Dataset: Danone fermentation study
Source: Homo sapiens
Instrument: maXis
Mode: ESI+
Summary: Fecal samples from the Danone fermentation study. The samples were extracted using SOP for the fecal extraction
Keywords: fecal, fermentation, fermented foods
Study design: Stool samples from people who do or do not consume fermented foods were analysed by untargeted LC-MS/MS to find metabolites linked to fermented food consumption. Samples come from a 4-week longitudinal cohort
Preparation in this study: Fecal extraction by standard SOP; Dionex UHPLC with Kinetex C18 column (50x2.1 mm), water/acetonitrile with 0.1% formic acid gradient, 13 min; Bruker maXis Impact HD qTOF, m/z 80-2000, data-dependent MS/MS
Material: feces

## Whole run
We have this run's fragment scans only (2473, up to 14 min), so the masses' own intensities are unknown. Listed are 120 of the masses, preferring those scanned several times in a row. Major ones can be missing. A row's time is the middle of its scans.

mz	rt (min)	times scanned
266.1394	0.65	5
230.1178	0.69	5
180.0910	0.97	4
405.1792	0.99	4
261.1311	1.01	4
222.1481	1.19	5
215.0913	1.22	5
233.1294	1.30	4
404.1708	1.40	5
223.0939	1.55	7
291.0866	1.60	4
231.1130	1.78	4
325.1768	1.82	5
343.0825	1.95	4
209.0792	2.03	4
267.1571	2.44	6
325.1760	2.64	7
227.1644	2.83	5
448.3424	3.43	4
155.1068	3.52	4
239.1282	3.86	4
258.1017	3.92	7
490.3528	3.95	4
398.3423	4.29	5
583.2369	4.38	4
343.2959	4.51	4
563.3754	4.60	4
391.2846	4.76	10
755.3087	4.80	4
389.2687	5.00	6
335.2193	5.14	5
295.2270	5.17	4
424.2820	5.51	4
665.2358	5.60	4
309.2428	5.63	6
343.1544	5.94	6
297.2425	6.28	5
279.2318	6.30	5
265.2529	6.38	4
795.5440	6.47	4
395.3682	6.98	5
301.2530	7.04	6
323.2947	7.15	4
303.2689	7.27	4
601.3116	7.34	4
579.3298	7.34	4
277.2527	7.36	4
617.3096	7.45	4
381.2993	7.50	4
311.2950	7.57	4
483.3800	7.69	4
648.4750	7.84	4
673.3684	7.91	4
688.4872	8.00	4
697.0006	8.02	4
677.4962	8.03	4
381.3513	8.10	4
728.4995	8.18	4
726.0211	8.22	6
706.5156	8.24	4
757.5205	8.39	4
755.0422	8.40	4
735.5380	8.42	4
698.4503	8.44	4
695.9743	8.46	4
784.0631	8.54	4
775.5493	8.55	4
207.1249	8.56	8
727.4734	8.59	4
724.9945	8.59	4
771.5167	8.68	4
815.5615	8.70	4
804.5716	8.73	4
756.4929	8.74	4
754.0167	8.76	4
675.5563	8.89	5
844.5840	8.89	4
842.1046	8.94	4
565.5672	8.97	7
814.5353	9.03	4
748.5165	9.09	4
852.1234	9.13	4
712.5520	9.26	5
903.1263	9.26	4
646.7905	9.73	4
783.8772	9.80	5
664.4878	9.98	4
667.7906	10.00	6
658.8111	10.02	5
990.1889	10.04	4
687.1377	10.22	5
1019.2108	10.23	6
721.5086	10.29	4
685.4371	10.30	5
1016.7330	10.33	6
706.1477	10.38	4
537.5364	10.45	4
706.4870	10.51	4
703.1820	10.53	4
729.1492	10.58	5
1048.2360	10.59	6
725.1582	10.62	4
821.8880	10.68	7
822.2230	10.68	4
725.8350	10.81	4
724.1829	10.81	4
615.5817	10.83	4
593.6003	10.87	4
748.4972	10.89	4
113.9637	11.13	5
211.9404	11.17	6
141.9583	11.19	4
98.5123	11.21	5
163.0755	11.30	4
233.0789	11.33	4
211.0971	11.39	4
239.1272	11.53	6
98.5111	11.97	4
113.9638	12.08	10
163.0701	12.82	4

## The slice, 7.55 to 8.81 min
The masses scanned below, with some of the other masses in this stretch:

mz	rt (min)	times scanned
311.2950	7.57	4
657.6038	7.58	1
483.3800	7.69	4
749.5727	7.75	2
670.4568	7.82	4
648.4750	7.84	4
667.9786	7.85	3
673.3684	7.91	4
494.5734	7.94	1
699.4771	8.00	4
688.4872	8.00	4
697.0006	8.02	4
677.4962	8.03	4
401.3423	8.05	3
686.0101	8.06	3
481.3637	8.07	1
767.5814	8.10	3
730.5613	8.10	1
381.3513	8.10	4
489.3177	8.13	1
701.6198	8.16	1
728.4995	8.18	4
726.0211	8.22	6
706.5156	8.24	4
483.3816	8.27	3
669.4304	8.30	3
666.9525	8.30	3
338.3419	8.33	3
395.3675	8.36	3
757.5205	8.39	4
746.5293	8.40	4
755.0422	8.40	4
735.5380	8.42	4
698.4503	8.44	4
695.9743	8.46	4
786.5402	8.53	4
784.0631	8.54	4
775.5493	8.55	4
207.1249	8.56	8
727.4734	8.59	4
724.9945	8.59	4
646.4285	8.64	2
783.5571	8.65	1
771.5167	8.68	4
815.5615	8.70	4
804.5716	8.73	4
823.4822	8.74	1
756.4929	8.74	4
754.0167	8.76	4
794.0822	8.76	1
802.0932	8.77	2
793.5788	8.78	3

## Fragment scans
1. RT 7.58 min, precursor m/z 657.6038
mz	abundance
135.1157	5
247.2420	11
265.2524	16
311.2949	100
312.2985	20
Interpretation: The ion is C40H81O6+. Class: Fatty Acyls.
Annotated peaks:
311.2949 C20H39O2+
265.2524 C18H33O+
247.2420 C18H31+

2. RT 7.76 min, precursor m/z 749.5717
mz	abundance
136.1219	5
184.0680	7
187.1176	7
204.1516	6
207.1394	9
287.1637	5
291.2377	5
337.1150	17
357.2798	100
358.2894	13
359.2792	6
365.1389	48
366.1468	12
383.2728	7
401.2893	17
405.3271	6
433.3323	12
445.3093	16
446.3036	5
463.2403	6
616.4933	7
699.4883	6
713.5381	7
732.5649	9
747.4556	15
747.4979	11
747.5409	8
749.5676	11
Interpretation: The ion is C48H77O6+.
Annotated peaks:
749.5676 precursor
445.3093 C31H41O2+
433.3323 C27H45O4+
401.2893 C22H41O6+
383.2728 C29H35+
366.1468 C22H22O5+•
365.1389 C22H21O5+
359.2792 C20H39O5+
357.2798 C24H37O2+
287.1637 C18H23O3+

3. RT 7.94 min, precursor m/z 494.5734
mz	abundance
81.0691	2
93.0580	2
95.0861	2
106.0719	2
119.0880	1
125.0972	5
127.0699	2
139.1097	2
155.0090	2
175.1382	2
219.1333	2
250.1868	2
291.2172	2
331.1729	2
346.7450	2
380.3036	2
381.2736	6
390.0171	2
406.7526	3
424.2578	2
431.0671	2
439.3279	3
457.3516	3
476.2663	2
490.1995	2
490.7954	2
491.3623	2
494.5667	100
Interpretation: By mass alone: 95.0861 C7H11+.

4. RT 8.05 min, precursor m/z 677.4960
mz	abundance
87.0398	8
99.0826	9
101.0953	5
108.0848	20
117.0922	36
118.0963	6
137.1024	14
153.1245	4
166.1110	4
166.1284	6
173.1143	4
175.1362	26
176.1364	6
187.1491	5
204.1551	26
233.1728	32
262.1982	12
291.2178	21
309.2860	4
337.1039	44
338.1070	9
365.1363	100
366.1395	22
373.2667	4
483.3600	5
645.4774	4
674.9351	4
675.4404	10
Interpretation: Ion formula probably C40H69O8+. A better scan would help confirm this.

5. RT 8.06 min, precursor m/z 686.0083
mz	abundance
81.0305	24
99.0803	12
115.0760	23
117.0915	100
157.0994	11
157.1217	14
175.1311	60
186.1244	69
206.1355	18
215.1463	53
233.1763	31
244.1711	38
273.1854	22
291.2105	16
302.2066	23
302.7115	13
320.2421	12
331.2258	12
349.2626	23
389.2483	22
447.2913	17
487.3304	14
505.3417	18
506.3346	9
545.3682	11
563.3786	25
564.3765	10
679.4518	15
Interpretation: By mass alone: 117.0915 C6H13O2+, 115.0760 C6H11O2+, 99.0803 C6H11O+.

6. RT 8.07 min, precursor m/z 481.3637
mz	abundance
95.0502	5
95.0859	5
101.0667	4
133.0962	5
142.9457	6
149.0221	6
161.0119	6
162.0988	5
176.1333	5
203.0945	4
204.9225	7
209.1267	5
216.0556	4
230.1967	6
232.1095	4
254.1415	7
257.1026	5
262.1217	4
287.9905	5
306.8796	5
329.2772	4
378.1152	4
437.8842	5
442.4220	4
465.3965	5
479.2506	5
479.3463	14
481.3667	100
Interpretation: By mass alone: 95.0859 C7H11+.

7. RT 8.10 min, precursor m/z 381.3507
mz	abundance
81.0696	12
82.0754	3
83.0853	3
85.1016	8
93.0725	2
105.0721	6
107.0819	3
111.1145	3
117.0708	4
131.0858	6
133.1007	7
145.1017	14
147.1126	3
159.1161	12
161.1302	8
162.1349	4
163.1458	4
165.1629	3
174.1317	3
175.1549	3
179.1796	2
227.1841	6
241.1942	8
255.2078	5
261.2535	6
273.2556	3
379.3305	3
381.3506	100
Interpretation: Ion formula probably C28H45+.

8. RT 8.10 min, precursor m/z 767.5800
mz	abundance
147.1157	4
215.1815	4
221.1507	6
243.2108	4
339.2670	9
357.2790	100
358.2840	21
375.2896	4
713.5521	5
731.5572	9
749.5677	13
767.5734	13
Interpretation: Tentatively CC(CCC(=O)OC(=O)CCC(C)C1CCC2C3C(O)CC4CC(O)CCC4(C)C3CCC12C)C1CCC2C3C(O)CC4CC(O)CCC4(C)C3CCC12C or a related isomer (C48H78O7, [M+H]+). Class: Steroids and steroid derivatives. A better scan would help confirm this.
Annotated peaks:
767.5734 precursor
713.5521 C48H73O4+
375.2896 C24H39O3+
357.2790 C24H37O2+
243.2108 C18H27+

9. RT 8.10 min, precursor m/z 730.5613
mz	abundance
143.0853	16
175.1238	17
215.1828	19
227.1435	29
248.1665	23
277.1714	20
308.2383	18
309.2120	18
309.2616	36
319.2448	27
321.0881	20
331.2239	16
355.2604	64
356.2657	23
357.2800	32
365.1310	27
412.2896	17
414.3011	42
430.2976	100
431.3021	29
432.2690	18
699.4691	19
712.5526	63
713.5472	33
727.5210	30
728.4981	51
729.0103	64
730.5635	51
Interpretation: Ion formula probably C44H76NO7+. A better scan would help confirm this.

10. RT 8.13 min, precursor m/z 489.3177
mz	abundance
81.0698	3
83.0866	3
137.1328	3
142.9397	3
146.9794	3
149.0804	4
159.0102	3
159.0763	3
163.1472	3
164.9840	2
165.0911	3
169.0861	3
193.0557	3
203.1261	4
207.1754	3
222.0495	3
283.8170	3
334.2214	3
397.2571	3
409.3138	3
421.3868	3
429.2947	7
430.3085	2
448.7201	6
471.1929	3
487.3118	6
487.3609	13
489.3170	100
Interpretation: By mass alone: 159.0763 C6H11N2O3+, 137.1328 C10H17+, 81.0698 C6H9+.

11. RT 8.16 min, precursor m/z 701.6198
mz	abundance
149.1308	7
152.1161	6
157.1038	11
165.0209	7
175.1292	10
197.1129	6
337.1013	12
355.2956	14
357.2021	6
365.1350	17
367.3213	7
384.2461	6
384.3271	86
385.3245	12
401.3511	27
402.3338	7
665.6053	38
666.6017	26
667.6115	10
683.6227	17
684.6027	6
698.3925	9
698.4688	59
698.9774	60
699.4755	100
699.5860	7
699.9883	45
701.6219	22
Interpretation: The ion is C44H81N2O4+. A better scan would help confirm this.

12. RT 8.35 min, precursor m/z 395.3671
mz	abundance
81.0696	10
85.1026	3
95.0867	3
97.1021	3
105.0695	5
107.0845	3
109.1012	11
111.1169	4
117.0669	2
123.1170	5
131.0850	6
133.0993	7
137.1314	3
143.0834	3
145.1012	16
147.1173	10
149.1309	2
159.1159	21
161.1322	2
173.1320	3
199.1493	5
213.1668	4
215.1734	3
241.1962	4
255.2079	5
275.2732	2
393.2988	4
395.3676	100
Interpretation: The ion is C29H47+. Class: Steroids and steroid derivatives.
Annotated peaks:
395.3676 precursor
275.2732 C20H35+
173.1320 C13H17+
161.1322 C12H17+
159.1159 C12H15+
147.1173 C11H15+
145.1012 C11H13+
131.0850 C10H11+
123.1170 C9H15+
111.1169 C8H15+
109.1012 C8H13+
105.0695 C8H9+
97.1021 C7H13+
81.0696 C6H9+

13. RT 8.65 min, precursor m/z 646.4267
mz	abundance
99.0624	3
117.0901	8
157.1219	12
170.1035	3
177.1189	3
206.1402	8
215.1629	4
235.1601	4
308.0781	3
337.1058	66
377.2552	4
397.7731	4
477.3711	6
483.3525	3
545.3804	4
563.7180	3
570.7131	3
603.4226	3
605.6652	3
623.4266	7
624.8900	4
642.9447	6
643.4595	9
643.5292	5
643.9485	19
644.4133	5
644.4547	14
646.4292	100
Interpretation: By mass alone: 170.1035 C6H12N5O+, 157.1219 C9H17O2+.

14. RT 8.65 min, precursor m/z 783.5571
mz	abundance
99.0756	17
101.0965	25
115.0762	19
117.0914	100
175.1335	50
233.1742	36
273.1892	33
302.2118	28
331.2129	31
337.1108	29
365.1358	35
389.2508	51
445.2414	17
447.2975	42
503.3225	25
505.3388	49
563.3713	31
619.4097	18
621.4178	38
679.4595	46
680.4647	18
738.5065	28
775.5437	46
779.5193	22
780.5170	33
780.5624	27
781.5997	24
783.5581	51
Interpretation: By mass alone: 117.0914 C6H13O2+, 101.0965 C6H13O+.

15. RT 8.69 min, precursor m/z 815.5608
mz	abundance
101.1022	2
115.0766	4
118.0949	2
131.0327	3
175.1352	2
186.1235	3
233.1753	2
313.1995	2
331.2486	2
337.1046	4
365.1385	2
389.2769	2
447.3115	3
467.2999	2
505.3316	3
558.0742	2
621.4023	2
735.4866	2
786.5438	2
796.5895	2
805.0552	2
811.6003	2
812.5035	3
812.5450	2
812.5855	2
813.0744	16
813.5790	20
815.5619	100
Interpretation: Ion formula probably C42H82NNaO10P+. The selected precursor is its M+1 isotope peak.

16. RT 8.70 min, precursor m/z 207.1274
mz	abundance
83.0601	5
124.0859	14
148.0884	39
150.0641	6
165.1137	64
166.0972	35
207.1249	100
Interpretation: Unassigned.

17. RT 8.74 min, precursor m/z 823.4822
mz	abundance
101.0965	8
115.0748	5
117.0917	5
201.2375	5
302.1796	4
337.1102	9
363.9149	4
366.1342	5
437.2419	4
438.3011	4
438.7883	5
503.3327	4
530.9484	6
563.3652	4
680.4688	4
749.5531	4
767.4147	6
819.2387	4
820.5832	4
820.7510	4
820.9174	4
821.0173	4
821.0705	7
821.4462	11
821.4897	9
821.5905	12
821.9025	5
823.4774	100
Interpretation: Ion formula probably C42H72NaO14+.

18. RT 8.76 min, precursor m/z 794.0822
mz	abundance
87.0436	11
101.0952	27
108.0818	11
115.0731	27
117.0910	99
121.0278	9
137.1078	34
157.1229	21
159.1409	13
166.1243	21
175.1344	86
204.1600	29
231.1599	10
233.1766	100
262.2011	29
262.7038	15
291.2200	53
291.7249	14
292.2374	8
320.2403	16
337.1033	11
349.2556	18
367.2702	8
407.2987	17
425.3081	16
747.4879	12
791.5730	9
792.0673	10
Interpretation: By mass alone: 157.1229 C9H17O2+, 137.1078 C8H13N2+, 117.0910 C6H13O2+, 87.0436 C4H7O2+.

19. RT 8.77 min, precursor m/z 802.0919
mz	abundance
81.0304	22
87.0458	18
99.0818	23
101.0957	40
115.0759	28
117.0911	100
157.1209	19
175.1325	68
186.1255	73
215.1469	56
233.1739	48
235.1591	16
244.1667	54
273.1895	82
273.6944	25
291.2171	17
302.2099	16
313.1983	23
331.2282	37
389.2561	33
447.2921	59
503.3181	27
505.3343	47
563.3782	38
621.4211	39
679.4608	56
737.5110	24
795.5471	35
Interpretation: By mass alone: 117.0911 C6H13O2+, 115.0759 C6H11O2+, 101.0957 C6H13O+.

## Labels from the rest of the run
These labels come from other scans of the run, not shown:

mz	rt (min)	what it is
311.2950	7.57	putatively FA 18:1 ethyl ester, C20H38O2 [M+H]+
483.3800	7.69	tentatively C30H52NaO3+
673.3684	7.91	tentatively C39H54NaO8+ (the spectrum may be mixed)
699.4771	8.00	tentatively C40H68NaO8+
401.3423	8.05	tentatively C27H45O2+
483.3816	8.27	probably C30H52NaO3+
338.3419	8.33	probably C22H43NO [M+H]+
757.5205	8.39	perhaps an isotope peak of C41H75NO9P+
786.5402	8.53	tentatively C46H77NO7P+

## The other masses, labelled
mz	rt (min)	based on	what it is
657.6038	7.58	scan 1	C40H81O6+
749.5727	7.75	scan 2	C48H77O6+
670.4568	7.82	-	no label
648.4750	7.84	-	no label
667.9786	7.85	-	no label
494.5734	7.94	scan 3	no label
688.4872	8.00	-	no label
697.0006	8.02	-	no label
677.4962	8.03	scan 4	tentatively C40H69O8+
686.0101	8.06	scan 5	no label
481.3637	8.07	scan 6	no label
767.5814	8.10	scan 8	tentatively CC(CCC(=O)OC(=O)CCC(C)C1CCC2C3C(O)CC4CC(O)CCC4(C)C3CCC12C)C1CCC2C3C(O)CC4CC(O)CCC4(C)C3CCC12C or an isomer, C48H78O7 [M+H]+
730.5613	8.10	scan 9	tentatively C44H76NO7+
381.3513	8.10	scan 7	tentatively C28H45+
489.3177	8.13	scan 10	no label
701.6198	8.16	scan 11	probably C44H81N2O4+
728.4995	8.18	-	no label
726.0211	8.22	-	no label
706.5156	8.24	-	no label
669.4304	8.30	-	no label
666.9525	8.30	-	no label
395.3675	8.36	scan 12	C29H47+
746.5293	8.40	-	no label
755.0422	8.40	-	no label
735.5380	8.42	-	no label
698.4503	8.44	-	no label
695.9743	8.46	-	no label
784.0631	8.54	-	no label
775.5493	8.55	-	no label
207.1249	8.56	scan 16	no label
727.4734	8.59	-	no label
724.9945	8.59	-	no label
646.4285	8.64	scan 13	no label
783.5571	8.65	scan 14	no label
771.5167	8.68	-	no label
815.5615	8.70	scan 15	perhaps an isotope peak of C42H82NNaO10P+
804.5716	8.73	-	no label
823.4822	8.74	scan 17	tentatively C42H72NaO14+
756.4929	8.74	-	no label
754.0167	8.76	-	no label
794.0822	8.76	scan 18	no label
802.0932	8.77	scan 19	no label
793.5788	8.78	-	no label